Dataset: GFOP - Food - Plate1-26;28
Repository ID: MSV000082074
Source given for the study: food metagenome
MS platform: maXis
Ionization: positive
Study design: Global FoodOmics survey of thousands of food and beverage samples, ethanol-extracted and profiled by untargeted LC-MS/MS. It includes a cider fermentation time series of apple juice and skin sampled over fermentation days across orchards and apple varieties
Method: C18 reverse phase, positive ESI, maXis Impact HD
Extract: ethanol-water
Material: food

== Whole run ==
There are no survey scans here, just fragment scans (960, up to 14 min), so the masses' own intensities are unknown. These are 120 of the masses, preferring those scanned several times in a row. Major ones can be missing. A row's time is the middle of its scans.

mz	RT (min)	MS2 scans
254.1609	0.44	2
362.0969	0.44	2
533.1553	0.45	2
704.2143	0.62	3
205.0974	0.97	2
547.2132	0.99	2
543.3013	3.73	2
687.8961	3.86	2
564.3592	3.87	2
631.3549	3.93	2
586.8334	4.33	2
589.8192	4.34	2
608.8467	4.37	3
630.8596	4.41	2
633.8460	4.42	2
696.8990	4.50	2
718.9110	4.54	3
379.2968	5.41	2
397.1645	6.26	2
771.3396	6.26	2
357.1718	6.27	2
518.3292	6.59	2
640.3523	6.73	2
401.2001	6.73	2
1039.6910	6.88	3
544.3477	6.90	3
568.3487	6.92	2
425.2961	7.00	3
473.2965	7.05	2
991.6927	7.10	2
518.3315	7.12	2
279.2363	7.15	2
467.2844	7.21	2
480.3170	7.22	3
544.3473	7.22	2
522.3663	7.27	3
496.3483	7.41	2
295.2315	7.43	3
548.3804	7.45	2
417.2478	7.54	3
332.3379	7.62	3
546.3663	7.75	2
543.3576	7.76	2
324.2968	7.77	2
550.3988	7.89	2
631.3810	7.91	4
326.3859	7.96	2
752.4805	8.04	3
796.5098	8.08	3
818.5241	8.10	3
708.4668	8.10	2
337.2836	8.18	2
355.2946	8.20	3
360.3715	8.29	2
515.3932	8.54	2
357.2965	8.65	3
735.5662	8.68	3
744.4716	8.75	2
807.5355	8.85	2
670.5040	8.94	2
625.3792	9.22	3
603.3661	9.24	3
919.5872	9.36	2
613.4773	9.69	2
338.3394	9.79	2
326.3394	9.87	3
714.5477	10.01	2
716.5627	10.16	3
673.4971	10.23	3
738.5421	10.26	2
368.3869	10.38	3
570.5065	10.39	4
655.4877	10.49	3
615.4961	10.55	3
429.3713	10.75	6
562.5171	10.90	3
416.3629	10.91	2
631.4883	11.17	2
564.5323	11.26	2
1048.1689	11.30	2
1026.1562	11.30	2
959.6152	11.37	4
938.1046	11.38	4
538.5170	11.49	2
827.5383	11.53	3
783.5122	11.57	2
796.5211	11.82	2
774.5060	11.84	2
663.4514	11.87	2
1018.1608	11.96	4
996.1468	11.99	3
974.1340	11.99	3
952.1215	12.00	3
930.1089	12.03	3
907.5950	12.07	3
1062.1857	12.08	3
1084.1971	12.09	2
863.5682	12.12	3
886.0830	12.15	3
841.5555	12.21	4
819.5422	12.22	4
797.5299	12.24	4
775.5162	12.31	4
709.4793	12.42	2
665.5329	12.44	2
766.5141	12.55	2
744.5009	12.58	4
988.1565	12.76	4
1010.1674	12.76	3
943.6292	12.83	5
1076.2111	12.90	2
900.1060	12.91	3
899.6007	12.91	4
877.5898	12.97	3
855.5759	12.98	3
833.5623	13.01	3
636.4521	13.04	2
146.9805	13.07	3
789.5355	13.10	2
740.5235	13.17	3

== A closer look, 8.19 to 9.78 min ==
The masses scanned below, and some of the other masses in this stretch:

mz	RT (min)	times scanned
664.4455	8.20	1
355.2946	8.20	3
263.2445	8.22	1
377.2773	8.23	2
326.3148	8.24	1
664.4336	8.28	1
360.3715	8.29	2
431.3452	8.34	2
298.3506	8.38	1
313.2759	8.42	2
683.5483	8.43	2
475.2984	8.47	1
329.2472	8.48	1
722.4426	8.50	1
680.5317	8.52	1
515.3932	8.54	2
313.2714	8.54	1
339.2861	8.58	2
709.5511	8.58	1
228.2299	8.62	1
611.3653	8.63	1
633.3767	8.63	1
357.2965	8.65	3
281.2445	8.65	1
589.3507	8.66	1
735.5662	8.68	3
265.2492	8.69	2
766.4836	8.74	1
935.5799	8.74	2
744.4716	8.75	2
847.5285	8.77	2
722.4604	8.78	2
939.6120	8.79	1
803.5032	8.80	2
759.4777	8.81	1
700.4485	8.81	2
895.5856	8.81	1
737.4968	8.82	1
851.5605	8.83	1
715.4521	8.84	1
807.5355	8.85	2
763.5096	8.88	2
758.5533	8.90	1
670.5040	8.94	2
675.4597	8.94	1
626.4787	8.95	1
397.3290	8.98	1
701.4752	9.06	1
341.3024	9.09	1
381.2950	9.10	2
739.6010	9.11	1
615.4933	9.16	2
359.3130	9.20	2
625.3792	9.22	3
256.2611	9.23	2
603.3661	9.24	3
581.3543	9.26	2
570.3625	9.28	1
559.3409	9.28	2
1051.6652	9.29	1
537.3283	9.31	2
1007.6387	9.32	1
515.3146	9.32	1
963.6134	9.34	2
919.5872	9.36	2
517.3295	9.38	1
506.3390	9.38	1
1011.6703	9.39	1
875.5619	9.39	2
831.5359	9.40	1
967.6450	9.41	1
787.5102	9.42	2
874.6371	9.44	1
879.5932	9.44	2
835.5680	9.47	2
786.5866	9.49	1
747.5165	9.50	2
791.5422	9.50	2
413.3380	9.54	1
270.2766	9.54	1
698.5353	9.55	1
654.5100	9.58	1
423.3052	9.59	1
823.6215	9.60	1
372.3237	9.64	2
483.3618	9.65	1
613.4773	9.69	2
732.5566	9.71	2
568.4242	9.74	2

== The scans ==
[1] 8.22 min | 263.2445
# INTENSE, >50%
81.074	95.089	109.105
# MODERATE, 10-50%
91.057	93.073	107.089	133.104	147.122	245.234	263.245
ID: Precursor loses H2O to 245.234. No confident formula. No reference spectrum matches.

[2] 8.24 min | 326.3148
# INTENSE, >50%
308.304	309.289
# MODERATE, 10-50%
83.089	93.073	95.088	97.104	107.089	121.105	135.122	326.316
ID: Precursor loses NH3 to 309.289, H2O to 308.304. No confident formula. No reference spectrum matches.

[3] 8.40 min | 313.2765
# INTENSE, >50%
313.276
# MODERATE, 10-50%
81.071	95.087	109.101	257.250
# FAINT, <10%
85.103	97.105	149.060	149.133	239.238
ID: Tentatively the lipid MG 16:0 (C19H38O4, [M+H-H2O]+). Confidence 0.69.
Annotated peaks:
- 81.071 C6H9+
- 95.087 C7H11+
- 109.101 C8H13+
- 149.133 C11H17+
- 239.238 C16H31O+ (C3H6O2 lost)
- 257.250 C16H33O2+ (C3H4O lost)
- 313.276 precursor

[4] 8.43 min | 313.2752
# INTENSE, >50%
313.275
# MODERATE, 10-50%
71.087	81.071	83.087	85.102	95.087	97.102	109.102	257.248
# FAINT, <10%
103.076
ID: Composition C19H37O3+; not identified further. Confidence 1.00.
Annotated peaks:
- 81.071 C6H9+
- 85.102 C6H13+
- 95.087 C7H11+
- 97.102 C7H13+
- 103.076 C5H11O2+
- 109.102 C8H13+
- 257.248 C16H33O2+ (C3H4O lost)
- 313.275 precursor

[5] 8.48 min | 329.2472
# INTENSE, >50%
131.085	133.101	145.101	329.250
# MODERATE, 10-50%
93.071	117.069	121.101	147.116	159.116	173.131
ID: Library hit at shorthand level: FA 22:6 | C22H32O2 | [M+H]+. The chain is known only by its carbons and double bonds.
Annotated peaks:
- 93.071 C7H9+
- 117.069 C9H9+
- 121.101 C9H13+
- 131.085 C10H11+ (C12H22O2 lost)
- 133.101 C10H13+ (C12H20O2 lost)
- 145.101 C11H13+ (C11H20O2 lost)
- 147.116 C11H15+ (C11H18O2 lost)
- 159.116 C12H15+ (C10H18O2 lost)
- 173.131 C13H17+ (C9H16O2 lost)
- 329.250 precursor

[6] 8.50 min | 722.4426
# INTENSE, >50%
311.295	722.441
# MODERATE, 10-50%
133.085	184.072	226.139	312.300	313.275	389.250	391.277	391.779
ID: No confident formula. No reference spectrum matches.

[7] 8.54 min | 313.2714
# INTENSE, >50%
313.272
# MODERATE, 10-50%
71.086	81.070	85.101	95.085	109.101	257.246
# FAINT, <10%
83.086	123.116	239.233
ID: Tentatively the lipid MG 16:0 (C19H38O4, [M+H-H2O]+). Confidence 0.52.
Annotated peaks:
- 71.086 C5H11+
- 81.070 C6H9+
- 83.086 C6H11+
- 85.101 C6H13+
- 95.085 C7H11+
- 109.101 C8H13+
- 123.116 C9H15+ (C10H22O3 lost)
- 257.246 C16H33O2+ (C3H4O lost)
- 313.272 precursor

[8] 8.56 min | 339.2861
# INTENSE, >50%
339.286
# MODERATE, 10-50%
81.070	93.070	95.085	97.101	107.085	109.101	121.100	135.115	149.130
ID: By mass alone: 109.101 C8H13+, 97.101 C7H13+, 93.070 C7H9+, 81.070 C6H9+. No confident formula. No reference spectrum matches.

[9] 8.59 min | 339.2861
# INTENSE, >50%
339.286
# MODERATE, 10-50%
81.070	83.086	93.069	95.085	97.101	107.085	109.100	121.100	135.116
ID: By mass alone: 97.101 C7H13+, 95.085 C7H11+, 83.086 C6H11+, 81.070 C6H9+. No confident formula. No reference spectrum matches.

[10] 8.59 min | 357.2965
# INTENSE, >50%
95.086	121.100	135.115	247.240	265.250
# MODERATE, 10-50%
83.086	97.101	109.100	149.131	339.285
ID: Precursor loses H2O to 339.285. By mass alone: 97.101 C7H13+, 95.086 C7H11+, 83.086 C6H11+. No confident formula. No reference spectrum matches.

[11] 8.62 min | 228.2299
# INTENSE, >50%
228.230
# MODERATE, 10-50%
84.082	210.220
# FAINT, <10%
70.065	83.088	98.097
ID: Precursor loses H2O to 210.220. No confident formula. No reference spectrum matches.

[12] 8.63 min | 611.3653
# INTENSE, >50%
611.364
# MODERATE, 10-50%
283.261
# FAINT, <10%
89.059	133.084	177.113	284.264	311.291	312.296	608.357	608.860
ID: No confident formula. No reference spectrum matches.

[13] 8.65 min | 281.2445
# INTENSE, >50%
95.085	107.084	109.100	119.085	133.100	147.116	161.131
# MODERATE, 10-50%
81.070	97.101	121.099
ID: By mass alone: 81.070 C6H9+. No confident formula. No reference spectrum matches.

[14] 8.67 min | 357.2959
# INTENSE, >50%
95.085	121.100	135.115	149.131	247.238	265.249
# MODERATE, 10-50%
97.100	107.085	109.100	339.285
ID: Precursor loses H2O to 339.285. By mass alone: 97.100 C7H13+. No confident formula. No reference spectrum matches.

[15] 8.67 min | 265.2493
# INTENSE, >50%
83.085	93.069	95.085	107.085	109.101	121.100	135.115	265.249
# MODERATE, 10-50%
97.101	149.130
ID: No confident formula. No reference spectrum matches.

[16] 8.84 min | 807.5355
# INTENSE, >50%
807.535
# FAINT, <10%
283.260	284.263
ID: Best ion formula, uncertain: C44H81KO8P+. This ion alone may not settle the call.

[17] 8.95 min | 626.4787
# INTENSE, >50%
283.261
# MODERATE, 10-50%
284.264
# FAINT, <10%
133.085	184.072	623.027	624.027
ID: Best ion formula, uncertain: C32H68NO10+. This scan alone may not settle the call.

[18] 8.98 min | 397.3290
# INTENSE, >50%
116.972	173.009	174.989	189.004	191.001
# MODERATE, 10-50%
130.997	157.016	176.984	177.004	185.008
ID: No confident formula. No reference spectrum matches.

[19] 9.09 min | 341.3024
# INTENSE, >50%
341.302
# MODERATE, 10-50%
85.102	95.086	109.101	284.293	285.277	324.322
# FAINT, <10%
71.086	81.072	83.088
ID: By mass alone: 95.086 C7H11+, 85.102 C6H13+, 71.086 C5H11+. No confident formula. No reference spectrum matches.

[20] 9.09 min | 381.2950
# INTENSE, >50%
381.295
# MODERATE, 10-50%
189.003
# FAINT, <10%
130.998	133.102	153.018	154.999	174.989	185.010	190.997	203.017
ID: Best ion formula, uncertain: C21H42NaO4+. This ion alone may not settle the call.

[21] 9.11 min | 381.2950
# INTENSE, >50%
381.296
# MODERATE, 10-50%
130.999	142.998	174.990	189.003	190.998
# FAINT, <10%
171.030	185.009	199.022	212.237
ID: Composition C21H42NaO4+; not identified further. This ion alone may not settle the call.

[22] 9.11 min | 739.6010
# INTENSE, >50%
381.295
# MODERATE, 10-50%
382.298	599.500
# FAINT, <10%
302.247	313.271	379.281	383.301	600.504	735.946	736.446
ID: Composition C42H84NaO8+; not identified further. Confidence 0.96.
Annotated peaks:
- 381.295 C21H42NaO4+

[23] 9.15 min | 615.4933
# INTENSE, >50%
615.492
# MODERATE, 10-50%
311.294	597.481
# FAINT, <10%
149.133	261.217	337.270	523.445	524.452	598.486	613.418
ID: Precursor loses H2O to 597.481. By mass alone: 149.133 C11H17+. No confident formula. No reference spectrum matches.

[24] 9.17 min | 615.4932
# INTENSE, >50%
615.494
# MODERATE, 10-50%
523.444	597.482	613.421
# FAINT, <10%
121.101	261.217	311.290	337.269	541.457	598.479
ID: Best ion formula, uncertain: C39H67O5+. This scan alone may not settle the call.

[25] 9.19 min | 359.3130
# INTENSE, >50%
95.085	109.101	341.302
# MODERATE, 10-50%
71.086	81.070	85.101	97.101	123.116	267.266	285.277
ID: Likely the lipid MG 18:0 (C21H42O4, [M+H]+). Confidence 0.72.
Annotated peaks:
- 71.086 C5H11+
- 81.070 C6H9+
- 85.101 C6H13+
- 95.085 C7H11+
- 97.101 C7H13+
- 109.101 C8H13+
- 123.116 C9H15+
- 267.266 C18H35O+ (C3H8O3 lost)
- 285.277 C18H37O2+ (C3H6O2 lost)

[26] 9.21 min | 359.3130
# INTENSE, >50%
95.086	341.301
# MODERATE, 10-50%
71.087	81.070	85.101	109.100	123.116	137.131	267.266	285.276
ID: Likely the lipid MG 18:0 (C21H42O4, [M+H]+). Confidence 0.72.
Annotated peaks:
- 71.087 C5H11+
- 81.070 C6H9+
- 85.101 C6H13+
- 95.086 C7H11+
- 109.100 C8H13+
- 123.116 C9H15+

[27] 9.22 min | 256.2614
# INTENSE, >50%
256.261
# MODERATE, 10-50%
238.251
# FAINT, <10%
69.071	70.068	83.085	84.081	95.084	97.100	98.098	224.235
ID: Precursor loses H2O to 238.251, CH4O to 224.235. By mass alone: 97.100 C7H13+, 84.081 C5H10N+, 83.085 C6H11+. No confident formula. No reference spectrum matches.

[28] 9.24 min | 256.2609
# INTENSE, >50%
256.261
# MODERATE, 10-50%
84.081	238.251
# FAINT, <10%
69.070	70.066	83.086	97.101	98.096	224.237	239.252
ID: Precursor loses H2O to 238.251. By mass alone: 98.096 C6H12N+, 97.101 C7H13+. No confident formula. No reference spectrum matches.

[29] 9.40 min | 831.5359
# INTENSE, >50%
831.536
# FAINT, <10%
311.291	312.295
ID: Best ion formula, uncertain: C44H82KNaO8P+. This ion alone may not settle the call.

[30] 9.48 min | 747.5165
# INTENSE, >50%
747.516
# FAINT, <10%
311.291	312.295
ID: Likely formula C40H75O10P ([M+H]+, ion C40H76O10P+). This scan alone may not settle the call. Confidence 0.79.

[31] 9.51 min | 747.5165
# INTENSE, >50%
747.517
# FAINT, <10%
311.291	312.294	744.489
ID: Best ion formula, uncertain: C38H76NaO12+. This scan alone may not settle the call.

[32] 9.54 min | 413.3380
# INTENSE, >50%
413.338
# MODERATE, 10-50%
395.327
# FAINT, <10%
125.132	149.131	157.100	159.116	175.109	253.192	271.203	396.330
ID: Likely formula C28H44O2 ([M+H]+, ion C28H45O2+).

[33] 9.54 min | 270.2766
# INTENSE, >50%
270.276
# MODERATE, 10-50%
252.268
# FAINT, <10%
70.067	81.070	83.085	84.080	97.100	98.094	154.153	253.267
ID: Precursor loses H2O to 252.268. By mass alone: 97.100 C7H13+, 84.080 C5H10N+, 83.085 C6H11+, 70.067 C4H8N+. No confident formula. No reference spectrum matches.

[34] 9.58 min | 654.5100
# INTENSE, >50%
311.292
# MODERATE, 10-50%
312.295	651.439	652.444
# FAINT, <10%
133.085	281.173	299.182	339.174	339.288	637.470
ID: Tentatively CCCCCCCCCCCCCCCCCC(=O)OCCOCCOCCOCCOCCOCCOCCOCCO or a related isomer (C34H68O10, [M+NH4]+). Confidence 0.51. Class: Fatty Acyls.
Annotated peaks:
- 281.173 C16H25O4+
- 311.292 C20H39O2+
- 339.288 C21H39O3+

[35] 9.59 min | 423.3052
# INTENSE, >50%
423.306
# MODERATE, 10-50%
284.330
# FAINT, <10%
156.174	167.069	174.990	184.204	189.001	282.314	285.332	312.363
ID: Best ion formula, uncertain: C23H44NaO5+. This ion alone may not settle the call.

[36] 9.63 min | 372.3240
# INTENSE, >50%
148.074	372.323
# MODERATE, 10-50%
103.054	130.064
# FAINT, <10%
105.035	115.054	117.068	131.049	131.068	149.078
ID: Likely formula C25H41NO ([M+H]+, ion C25H42NO+).

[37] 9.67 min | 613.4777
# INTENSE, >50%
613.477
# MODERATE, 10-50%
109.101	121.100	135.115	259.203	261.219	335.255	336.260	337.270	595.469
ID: Precursor loses H2O to 595.469. No confident formula. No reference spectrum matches.

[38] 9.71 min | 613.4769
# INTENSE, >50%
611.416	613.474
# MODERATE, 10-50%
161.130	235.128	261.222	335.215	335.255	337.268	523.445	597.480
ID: No confident formula. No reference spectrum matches.

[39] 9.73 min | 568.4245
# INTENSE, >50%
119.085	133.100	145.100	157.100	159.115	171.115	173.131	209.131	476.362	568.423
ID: No confident formula. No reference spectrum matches.

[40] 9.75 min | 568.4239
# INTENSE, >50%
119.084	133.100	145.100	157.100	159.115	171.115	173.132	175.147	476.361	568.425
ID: No confident formula. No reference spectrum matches.

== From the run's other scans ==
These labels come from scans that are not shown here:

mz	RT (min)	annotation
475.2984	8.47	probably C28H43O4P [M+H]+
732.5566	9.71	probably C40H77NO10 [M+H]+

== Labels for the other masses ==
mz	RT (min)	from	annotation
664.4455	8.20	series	likely a PEG-type polymer or detergent, in a series 44.026 Da apart in neutral mass
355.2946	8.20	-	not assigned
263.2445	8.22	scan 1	not assigned
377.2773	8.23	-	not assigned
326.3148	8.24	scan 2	not assigned
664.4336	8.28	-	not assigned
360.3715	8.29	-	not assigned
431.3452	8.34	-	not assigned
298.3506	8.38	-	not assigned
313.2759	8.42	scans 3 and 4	tentatively MG 16:0, C19H38O4 [M+H-H2O]+
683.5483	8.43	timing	probably [2M+Na]+ of the molecule that gives 313.2759 (tentatively MG 16:0)
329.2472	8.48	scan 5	putatively FA 22:6, C22H32O2 [M+H]+
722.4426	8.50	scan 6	not assigned
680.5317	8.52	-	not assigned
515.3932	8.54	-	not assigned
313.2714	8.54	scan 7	tentatively MG 16:0, C19H38O4 [M+H-H2O]+
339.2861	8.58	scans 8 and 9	not assigned
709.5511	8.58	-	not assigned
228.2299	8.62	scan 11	not assigned
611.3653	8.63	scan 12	not assigned
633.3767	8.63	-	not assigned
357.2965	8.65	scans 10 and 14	not assigned
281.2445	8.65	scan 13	not assigned
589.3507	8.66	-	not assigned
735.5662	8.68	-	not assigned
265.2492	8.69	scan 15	not assigned
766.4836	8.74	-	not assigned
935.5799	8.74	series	likely a PEG-type polymer or detergent, in a series 44.026 Da apart in neutral mass
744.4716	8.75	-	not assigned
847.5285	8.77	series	likely a PEG-type polymer or detergent, in a series 44.026 Da apart in neutral mass
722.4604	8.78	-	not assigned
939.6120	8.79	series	likely a PEG-type polymer or detergent, in a series 44.026 Da apart in neutral mass
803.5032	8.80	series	likely a PEG-type polymer or detergent, in a series 44.026 Da apart in neutral mass
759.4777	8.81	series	likely a PEG-type polymer or detergent, in a series 44.026 Da apart in neutral mass
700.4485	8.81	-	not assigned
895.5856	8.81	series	likely a PEG-type polymer or detergent, in a series 44.026 Da apart in neutral mass
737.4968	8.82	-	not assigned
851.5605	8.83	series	likely a PEG-type polymer or detergent, in a series 44.026 Da apart in neutral mass
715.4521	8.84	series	likely a PEG-type polymer or detergent, in a series 44.026 Da apart in neutral mass
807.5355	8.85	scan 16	tentatively C44H81KO8P+, in a PEG-type series, so probably a contaminant
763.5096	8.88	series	likely a PEG-type polymer or detergent, in a series 44.026 Da apart in neutral mass
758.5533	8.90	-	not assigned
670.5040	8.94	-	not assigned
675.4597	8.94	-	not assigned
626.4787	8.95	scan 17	tentatively C32H68NO10+
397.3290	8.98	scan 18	not assigned
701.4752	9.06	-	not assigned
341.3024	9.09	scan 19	not assigned
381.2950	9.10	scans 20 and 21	tentatively C21H42NaO4+
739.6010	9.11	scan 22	C42H84NaO8+
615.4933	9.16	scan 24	tentatively C39H67O5+
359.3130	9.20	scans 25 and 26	likely MG 18:0, C21H42O4 [M+H]+
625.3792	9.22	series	likely a PEG-type polymer or detergent, in a series 44.026 Da apart in neutral mass
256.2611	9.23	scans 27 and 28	not assigned
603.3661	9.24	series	likely a PEG-type polymer or detergent, in a series 44.026 Da apart in neutral mass
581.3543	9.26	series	likely a PEG-type polymer or detergent, in a series 44.026 Da apart in neutral mass
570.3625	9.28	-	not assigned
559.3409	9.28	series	likely a PEG-type polymer or detergent, in a series 44.026 Da apart in neutral mass
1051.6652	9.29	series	likely a PEG-type polymer or detergent, in a series 44.026 Da apart in neutral mass
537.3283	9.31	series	likely a PEG-type polymer or detergent, in a series 44.026 Da apart in neutral mass
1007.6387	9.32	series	likely a PEG-type polymer or detergent, in a series 44.026 Da apart in neutral mass
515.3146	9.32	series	likely a PEG-type polymer or detergent, in a series 44.026 Da apart in neutral mass
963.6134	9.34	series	likely a PEG-type polymer or detergent, in a series 44.026 Da apart in neutral mass
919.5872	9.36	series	likely a PEG-type polymer or detergent, in a series 44.026 Da apart in neutral mass
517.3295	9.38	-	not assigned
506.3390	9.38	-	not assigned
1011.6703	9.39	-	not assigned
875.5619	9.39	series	likely a PEG-type polymer or detergent, in a series 44.026 Da apart in neutral mass
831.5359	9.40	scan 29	tentatively C44H82KNaO8P+, in a PEG-type series, so probably a contaminant
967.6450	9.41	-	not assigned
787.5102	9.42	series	likely a PEG-type polymer or detergent, in a series 44.026 Da apart in neutral mass
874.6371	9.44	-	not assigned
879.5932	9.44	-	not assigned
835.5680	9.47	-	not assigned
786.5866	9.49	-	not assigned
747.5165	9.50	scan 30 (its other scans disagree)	probably C40H75O10P [M+H]+
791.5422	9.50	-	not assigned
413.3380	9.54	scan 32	probably C28H44O2 [M+H]+
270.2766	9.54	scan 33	not assigned
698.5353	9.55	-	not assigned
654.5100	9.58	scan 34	tentatively CCCCCCCCCCCCCCCCCC(=O)OCCOCCOCCOCCOCCOCCOCCOCCO or an isomer, C34H68O10 [M+NH4]+, usually a lab contaminant
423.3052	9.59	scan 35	tentatively C23H44NaO5+
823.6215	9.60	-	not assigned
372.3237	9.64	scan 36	probably C25H41NO [M+H]+
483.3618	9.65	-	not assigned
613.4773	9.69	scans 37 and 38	not assigned
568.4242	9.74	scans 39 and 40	not assigned

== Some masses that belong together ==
- At 8.42 min, 2 masses probably come from one molecule, tentatively MG 16:0 (C19H38O4): 313.2759 [M+H-H2O]+ and 683.5483 [2M+Na]+.